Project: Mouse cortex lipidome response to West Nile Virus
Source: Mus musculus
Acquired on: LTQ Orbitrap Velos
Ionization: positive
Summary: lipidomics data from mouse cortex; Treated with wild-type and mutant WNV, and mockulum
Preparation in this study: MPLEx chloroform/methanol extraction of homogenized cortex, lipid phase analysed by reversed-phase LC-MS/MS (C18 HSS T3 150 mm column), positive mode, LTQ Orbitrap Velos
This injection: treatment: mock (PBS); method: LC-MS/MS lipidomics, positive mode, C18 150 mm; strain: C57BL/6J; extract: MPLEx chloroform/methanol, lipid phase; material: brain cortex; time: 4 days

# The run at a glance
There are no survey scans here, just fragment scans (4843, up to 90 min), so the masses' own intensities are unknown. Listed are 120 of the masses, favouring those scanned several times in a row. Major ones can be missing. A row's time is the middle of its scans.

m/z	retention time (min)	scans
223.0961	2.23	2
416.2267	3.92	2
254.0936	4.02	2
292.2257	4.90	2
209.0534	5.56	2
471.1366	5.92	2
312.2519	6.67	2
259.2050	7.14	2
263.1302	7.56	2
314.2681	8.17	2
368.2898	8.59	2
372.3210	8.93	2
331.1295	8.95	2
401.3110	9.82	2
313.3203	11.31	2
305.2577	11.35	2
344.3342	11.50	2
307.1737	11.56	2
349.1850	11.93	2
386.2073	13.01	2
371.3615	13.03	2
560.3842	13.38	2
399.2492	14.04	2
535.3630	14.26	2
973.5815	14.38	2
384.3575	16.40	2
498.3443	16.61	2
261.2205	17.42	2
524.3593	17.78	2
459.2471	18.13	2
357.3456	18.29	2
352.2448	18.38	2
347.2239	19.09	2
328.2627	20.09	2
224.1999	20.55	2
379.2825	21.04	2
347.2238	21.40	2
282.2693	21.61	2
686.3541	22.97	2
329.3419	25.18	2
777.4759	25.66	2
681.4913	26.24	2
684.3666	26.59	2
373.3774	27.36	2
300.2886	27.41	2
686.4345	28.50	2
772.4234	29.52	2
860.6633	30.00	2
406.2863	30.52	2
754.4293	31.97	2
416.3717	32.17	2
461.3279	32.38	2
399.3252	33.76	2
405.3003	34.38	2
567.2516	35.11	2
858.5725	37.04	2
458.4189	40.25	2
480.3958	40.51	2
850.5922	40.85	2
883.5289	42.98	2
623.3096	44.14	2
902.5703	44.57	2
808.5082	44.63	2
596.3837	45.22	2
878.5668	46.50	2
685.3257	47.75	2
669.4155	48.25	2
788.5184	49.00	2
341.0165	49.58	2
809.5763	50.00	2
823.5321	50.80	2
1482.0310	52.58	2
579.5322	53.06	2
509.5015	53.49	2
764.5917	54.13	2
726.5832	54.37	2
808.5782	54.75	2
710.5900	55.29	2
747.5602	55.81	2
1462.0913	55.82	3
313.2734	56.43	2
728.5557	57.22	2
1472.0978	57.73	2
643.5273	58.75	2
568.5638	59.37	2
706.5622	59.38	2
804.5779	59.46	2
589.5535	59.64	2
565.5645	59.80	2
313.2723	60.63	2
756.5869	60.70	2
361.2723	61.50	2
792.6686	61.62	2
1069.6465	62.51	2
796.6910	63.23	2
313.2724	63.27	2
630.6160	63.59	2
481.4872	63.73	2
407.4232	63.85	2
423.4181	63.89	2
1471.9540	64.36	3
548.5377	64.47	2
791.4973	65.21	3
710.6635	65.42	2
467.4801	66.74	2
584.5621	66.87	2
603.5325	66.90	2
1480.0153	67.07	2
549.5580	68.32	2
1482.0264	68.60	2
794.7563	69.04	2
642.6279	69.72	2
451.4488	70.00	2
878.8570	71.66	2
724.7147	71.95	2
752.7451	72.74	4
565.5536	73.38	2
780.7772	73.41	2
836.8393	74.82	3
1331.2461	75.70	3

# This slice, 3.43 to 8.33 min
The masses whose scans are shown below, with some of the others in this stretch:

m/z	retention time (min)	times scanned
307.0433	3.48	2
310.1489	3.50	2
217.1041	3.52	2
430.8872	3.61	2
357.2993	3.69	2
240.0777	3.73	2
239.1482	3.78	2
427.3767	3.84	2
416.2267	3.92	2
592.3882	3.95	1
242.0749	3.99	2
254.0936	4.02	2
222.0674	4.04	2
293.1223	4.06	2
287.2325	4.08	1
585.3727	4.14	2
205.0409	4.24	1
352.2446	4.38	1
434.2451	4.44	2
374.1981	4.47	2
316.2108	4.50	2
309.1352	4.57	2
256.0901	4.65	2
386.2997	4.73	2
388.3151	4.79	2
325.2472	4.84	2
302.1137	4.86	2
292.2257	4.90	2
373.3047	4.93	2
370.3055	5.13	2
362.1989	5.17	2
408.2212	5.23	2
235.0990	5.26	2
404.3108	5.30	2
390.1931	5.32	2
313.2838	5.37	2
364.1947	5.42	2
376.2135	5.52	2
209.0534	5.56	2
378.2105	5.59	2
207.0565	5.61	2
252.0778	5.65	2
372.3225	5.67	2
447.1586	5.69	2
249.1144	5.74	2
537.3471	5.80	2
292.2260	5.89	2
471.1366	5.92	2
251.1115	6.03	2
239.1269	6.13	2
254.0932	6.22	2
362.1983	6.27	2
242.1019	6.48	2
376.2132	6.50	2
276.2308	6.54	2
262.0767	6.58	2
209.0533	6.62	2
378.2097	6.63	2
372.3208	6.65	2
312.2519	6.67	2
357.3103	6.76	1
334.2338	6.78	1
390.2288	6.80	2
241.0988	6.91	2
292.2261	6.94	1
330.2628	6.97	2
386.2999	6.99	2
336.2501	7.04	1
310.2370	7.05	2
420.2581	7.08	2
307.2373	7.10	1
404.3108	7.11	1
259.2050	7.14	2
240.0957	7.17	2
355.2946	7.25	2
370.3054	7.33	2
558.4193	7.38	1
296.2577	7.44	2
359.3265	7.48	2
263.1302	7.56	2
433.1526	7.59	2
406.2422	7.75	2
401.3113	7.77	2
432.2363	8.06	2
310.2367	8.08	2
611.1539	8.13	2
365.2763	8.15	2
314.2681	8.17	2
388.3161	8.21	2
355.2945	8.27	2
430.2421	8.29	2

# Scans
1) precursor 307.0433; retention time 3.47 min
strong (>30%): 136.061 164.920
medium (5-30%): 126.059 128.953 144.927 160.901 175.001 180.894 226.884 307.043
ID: Best ion formula, uncertain: C14H11O8+. A better scan would help confirm this. Much of the strong signal is not assigned to this ion.

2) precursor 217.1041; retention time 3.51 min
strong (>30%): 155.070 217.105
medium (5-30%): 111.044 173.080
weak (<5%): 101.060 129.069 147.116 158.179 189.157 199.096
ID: Best ion formula, uncertain: C9H14N4NaO+. This spectrum alone may not be enough to confirm it.

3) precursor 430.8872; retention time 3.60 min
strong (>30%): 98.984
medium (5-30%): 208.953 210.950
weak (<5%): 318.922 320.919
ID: Reads as inorganic or metal-containing ion. Estimated probability 0.80.

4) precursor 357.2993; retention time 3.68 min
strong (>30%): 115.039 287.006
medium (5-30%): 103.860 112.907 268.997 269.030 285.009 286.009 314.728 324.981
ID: Best ion formula, uncertain: C21H41O4+. A better scan would help confirm this.

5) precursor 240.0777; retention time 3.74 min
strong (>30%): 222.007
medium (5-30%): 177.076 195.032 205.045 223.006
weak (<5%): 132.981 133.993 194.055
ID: Composition C12H15ClNO2+; not identified further. A better scan would help confirm this. Much of the strong signal is not assigned to this ion.

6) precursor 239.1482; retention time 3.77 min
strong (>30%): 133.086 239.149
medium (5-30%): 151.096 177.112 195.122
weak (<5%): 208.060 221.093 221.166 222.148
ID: pentaethylene glycol, OCCOCCOCCOCCOCCO or a close isomer (C10H22O6, [M+H]+). Estimated probability 0.93. Class: Organooxygen compounds.
Ranked candidates for C10H22O6 [M+H]+: pentaethylene glycol, OCCOCCOCCOCCOCCO 47% | none of these 53%
Peak assignments: 239.149 = precursor | 195.122 = C8H19O5+ (C2H4O lost) | 177.112 = C8H17O4+ (C2H6O2 lost) | 151.096 = C6H15O4+ (C4H8O2 lost) | 133.086 = C6H13O3+

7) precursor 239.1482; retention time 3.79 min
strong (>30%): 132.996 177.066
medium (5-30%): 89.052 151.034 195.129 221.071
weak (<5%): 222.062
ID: Composition C10H23O6+; not identified further. A better scan would help confirm this. Much of the strong signal is not assigned to this ion.

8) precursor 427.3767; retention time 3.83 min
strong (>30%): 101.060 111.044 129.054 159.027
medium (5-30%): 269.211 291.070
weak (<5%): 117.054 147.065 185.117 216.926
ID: C26H51O4+; most likely C26H50O4 as [M+H]+. No structure assigned. Estimated probability 0.97. Class: Fatty Acyls.
Ranked candidates for C26H50O4 [M+H]+: bis(8-methylnonyl) hexanedioate, CC(C)CCCCCCCOC(=O)CCCCC(=O)OCCCCCCCC(C)C 21% | didecyl hexanedioate, CCCCCCCCCCOC(=O)CCCCC(=O)OCCCCCCCCCC 8% | bis(5-methyl-2-propan-2-ylhexyl) hexanedioate, CC(C)CCC(COC(=O)CCCCC(=O)OCC(CCC(C)C)C(C)C)C(C)C 3% | none of these 68%
Peak assignments: 269.211 = C16H29O3+ | 147.065 = C6H11O4+ | 129.054 = C6H9O3+ | 111.044 = C6H7O2+ | 101.060 = C5H9O2+

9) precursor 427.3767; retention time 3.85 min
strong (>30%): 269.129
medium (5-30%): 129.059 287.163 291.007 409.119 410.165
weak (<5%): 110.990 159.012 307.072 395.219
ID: Composition C26H51O4+; not identified further. A better scan would help confirm this. Much of the strong signal is not assigned to this ion.

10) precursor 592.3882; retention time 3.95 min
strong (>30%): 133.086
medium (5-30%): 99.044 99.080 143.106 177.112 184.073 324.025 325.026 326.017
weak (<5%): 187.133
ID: Best ion formula, uncertain: C26H58NO13+. Estimated probability 0.62.
Ranked candidates for C26H54O13 [M+NH4]+: OCCOCCOCCOCCOCCOCCCCOCCOCCOCCOCCOCCOCCO 15% | none of these 85%
Peak assignments: 187.133 = C10H19O3+ | 177.112 = C8H17O4+ | 143.106 = C8H15O2+ | 133.086 = C6H13O3+ | 99.080 = C6H11O+ | 99.044 = C5H7O2+

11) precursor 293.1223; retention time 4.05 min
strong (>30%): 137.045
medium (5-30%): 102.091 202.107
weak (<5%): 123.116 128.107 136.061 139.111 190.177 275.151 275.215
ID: Formula candidates: C13H25O3S2+, score 0.08. Fragments with one fitting formula: 102.091 C5H12NO+.

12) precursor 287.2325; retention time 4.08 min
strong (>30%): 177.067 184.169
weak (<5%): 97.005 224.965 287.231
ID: Best ion formula, uncertain: C18H32NaO+. This ion alone may not settle the call. Much of the strong signal is not assigned to this ion.

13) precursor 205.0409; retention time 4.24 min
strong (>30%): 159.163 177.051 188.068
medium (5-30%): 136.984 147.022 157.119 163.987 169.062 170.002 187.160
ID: Composition C12H10ClO+; not identified further. A better scan would help confirm this. Much of the strong signal is not assigned to this ion.

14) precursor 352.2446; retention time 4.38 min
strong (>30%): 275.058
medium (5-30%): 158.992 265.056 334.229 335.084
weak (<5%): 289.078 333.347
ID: Composition C18H35NNaO4+; not identified further. This ion alone may not settle the call. Much of the strong signal is not assigned to this ion.

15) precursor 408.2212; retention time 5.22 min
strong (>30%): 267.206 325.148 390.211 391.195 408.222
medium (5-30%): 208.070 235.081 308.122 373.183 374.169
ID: Mass differences fit NH3 to 391.195, H2O to 390.211.

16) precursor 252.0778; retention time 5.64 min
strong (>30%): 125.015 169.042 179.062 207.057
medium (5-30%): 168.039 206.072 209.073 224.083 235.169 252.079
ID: C13H15ClNO2+; most likely C13H14ClNO2 as [M+H]+. No structure assigned. Estimated probability 0.85. Class: Benzene and substituted derivatives.
Ranked candidates for C13H14ClNO2 [M+H]+: N-[(1S)-1-(2-chlorophenyl)-2-oxocyclohexyl]formamide, O=CNC1(c2ccccc2Cl)CCCCC1=O (in silico) 20% | none of these 80%
Peak assignments: 252.079 = precursor | 224.083 = C12H15ClNO+ (CO lost) | 209.073 = C12H14ClO+ (HNCO lost) | 207.057 = C12H12ClO+ (CH3NO lost) | 206.072 = C12H13ClN+ (CH2O2 lost) | 179.062 = C11H12Cl+ (C2H3NO2 lost) | 169.042 = C9H10ClO+ (C4H5NO lost) | 125.015 = C7H6Cl+

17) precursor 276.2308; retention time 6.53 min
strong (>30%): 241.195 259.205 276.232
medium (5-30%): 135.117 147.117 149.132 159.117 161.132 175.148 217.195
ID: Tentatively the lipid FA 18:4 amide (C18H29NO, [M+H]+). Estimated probability 0.53.
Peak assignments: 276.232 = precursor | 259.205 = C18H27O+ (NH3 lost) | 241.195 = C18H25+ (H2O + NH3 lost) | 217.195 = C16H25+ (C2H5NO lost) | 175.148 = C13H19+ | 161.132 = C12H17+ | 159.117 = C12H15+ | 149.132 = C11H17+ | 147.117 = C11H15+ | 135.117 = C10H15+

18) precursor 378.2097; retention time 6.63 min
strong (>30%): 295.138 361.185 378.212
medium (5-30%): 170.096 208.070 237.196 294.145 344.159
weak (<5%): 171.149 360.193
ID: Mass differences fit NH3 to 361.185. Fragments with one fitting formula: 170.096 C12H12N+.

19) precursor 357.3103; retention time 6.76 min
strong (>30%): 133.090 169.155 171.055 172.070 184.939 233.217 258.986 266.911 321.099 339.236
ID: Best ion formula, uncertain: C20H41N2O3+. A better scan would help confirm this. Much of the strong signal is not assigned to this ion.

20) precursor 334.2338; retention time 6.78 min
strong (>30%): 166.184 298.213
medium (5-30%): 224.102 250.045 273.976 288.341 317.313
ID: Best ion formula, uncertain: C18H33NNaO3+. This ion alone may not settle the call.

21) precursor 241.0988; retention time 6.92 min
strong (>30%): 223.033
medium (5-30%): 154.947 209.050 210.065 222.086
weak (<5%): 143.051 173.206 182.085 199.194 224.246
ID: Reads as iron adduct ion (FeC10H21N2O+). A better scan would help confirm this. Estimated probability 0.88.

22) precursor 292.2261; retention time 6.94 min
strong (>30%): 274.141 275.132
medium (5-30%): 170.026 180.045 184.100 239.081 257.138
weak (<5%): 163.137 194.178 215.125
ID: Best ion formula, uncertain: C18H30NO2+. A better scan would help confirm this. Much of the strong signal is not assigned to this ion.

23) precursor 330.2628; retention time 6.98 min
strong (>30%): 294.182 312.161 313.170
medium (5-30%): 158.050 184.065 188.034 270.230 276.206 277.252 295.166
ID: Best ion formula, uncertain: C18H36NO4+. Much of the strong signal is not assigned to this ion.

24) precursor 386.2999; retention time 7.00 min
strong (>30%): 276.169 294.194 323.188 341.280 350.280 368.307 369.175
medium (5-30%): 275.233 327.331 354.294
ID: Mass differences fit 2 H2O to 350.280, CH3NO to 341.280.

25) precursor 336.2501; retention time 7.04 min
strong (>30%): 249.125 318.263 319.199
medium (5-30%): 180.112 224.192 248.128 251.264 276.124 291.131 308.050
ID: Best ion formula, uncertain: C18H35NNaO3+.

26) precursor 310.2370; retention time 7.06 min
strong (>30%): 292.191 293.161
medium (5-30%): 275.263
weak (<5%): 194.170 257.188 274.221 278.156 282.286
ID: Composition C18H32NO3+; not identified further. A better scan would help confirm this. Much of the strong signal is not assigned to this ion.

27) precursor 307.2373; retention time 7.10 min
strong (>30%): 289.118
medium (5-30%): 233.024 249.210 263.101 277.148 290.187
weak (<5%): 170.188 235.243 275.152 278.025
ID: Best ion formula, uncertain: C18H31N2O2+. A better scan would help confirm this. Much of the strong signal is not assigned to this ion.

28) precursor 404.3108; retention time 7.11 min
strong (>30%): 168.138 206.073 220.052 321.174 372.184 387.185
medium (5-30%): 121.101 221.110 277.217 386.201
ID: Fragments with one fitting formula: 121.101 C9H13+.

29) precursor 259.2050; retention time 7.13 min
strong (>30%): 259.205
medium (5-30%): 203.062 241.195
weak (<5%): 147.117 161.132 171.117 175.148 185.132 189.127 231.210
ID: Best ion formula, uncertain: C18H27O+. Estimated probability 0.80.
Peak assignments: 259.205 = precursor | 241.195 = C18H25+ (H2O lost) | 231.210 = C17H27+ (CO lost) | 189.127 = C13H17O+ (C5H10 lost) | 185.132 = C14H17+ (C4H10O lost) | 175.148 = C13H19+ (C5H8O lost) | 171.117 = C13H15+ (C5H12O lost) | 161.132 = C12H17+ (C6H10O lost) | 147.117 = C11H15+

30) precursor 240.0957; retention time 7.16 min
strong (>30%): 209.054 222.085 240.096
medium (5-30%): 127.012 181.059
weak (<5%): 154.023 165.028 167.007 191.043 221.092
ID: Mass differences fit H2O to 222.085, CH5N to 209.054.

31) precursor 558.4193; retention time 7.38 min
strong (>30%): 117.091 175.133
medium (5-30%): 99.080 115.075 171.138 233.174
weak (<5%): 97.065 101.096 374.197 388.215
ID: [M+NH4]+ of C27H56O10; best candidate, uncertain: PPG (9), CC(O)COC(C)COC(C)COC(C)COC(C)COC(C)COC(C)COC(C)COC(C)CO. Estimated probability 0.67. Class: Organooxygen compounds.
Ranked candidates for C27H56O10 [M+NH4]+: PPG (9), CC(O)COC(C)COC(C)COC(C)COC(C)COC(C)COC(C)COC(C)COC(C)CO 67% | none of these 33%
Peak assignments: 233.174 = C12H25O4+ | 175.133 = C9H19O3+ | 171.138 = C10H19O2+ | 117.091 = C6H13O2+ | 115.075 = C6H11O2+ | 99.080 = C6H11O+

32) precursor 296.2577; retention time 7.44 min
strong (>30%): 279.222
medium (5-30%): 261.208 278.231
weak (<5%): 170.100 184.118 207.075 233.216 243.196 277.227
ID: Composition C18H34NO2+; not identified further. A better scan would help confirm this.

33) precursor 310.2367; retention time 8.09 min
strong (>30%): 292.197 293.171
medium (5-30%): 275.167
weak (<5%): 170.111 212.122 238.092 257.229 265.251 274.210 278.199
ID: Best ion formula, uncertain: C18H32NO3+. This ion alone may not settle the call. Much of the strong signal is not assigned to this ion.

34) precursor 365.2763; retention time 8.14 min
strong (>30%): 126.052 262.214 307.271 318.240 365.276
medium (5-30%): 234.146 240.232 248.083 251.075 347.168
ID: Likely Lauramidopropyl betaine, CCCCCCCCCCCC(=O)NCCC[N+](C)(C)CC(=O)[O-] or a close isomer (C19H38N2O3, [M+Na]+). Estimated probability 0.89. Class: Carboxylic acids and derivatives.
Peak assignments: 365.276 = precursor | 318.240 = C18H33NNaO2+ (CH5NO lost) | 307.271 = C17H36N2NaO+ (C2H2O2 lost) | 262.214 = C15H29NNaO+ | 240.232 = C15H30NO+ | 234.146 = C12H21NNaO2+ | 126.052 = C4H9NNaO2+

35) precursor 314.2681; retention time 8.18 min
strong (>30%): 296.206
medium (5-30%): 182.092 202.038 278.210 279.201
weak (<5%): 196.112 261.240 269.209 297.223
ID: Best ion formula, uncertain: C18H36NO3+. A better scan would help confirm this. Much of the strong signal is not assigned to this ion.

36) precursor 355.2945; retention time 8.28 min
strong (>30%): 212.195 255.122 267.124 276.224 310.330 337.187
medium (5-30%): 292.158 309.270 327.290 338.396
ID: Best ion formula, uncertain: C20H39N2O3+. A better scan would help confirm this. Much of the strong signal is not assigned to this ion.

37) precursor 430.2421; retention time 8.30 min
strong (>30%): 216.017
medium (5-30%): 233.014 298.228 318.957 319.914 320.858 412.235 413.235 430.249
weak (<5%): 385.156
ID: Composition C21H36NO8+; not identified further. A better scan would help confirm this. Much of the strong signal is not assigned to this ion.

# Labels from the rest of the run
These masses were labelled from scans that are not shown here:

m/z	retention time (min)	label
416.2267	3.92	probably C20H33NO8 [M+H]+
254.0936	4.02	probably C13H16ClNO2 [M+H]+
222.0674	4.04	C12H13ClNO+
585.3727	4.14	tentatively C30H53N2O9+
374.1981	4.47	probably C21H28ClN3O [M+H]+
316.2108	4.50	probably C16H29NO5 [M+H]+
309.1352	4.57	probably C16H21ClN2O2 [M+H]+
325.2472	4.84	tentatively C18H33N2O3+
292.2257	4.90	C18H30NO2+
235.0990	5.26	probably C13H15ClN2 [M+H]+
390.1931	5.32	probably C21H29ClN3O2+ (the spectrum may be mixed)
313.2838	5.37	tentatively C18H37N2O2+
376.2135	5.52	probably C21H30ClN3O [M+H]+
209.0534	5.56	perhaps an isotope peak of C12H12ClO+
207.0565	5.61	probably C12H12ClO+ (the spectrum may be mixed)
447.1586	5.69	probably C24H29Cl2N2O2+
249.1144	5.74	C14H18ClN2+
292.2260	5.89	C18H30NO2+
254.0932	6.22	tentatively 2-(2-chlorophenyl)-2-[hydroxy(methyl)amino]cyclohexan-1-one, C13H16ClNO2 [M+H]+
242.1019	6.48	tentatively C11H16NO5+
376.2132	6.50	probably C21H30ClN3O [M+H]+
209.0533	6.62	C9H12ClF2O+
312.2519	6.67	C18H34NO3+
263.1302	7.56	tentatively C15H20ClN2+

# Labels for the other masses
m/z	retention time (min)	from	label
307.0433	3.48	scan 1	tentatively C14H11O8+ (the spectrum may be mixed)
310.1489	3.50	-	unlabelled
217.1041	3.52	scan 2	tentatively C9H14N4NaO+
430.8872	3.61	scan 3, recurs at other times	probably an inorganic or metal-containing ion (perhaps background, or a peak's tail)
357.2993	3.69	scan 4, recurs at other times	tentatively C21H41O4+ (perhaps background, or a peak's tail)
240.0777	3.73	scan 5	probably C12H15ClNO2+ (the spectrum may be mixed)
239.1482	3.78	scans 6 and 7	pentaethylene glycol or an isomer, C10H22O6 [M+H]+, usually a lab contaminant
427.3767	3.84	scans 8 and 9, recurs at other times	probably C26H50O4 [M+H]+ (perhaps background, or a peak's tail)
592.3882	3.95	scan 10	tentatively C26H58NO13+
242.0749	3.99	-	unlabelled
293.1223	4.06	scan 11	unlabelled
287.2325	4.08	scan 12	tentatively C18H32NaO+ (the spectrum may be mixed)
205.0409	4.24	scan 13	probably C12H10ClO+ (the spectrum may be mixed)
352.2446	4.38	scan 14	probably C18H35NNaO4+ (the spectrum may be mixed)
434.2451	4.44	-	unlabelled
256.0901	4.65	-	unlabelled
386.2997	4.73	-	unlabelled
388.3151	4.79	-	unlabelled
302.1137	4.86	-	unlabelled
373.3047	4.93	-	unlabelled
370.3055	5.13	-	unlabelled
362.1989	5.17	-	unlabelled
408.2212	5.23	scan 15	unlabelled
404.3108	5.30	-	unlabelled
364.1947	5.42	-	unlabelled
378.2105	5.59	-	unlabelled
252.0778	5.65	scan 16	probably C13H14ClNO2 [M+H]+
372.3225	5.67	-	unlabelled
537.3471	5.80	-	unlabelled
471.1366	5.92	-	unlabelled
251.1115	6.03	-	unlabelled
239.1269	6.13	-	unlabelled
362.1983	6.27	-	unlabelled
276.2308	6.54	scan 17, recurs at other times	tentatively FA 18:4 amide, C18H29NO [M+H]+ (perhaps background, or a peak's tail)
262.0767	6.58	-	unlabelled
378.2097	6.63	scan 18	unlabelled
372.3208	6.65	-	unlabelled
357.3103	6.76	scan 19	tentatively C20H41N2O3+ (the spectrum may be mixed)
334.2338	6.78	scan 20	tentatively C18H33NNaO3+
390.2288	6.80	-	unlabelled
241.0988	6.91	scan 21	probably an iron adduct ion
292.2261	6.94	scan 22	tentatively C18H30NO2+ (the spectrum may be mixed)
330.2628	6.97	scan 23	tentatively C18H36NO4+ (the spectrum may be mixed)
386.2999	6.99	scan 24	unlabelled
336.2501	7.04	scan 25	tentatively C18H35NNaO3+
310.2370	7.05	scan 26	probably C18H32NO3+ (the spectrum may be mixed)
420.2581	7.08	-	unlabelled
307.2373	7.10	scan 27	tentatively C18H31N2O2+ (the spectrum may be mixed)
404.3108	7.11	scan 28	unlabelled
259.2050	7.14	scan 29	tentatively C18H27O+
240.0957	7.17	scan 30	unlabelled
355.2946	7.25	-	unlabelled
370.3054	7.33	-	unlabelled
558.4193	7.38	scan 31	tentatively PPG (9), C27H56O10 [M+NH4]+, usually a lab contaminant
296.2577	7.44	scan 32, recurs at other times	probably C18H34NO2+ (perhaps background, or a peak's tail)
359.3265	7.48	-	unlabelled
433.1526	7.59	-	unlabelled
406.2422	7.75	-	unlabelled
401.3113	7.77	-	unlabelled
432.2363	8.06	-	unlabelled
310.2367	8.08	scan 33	tentatively C18H32NO3+ (the spectrum may be mixed)
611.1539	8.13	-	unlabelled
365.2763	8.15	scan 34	likely Lauramidopropyl betaine or an isomer, C19H38N2O3 [M+Na]+, usually a lab contaminant
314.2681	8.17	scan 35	tentatively C18H36NO3+ (the spectrum may be mixed)
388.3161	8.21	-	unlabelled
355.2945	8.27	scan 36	tentatively C20H39N2O3+ (the spectrum may be mixed)
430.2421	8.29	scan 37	probably C21H36NO8+ (the spectrum may be mixed)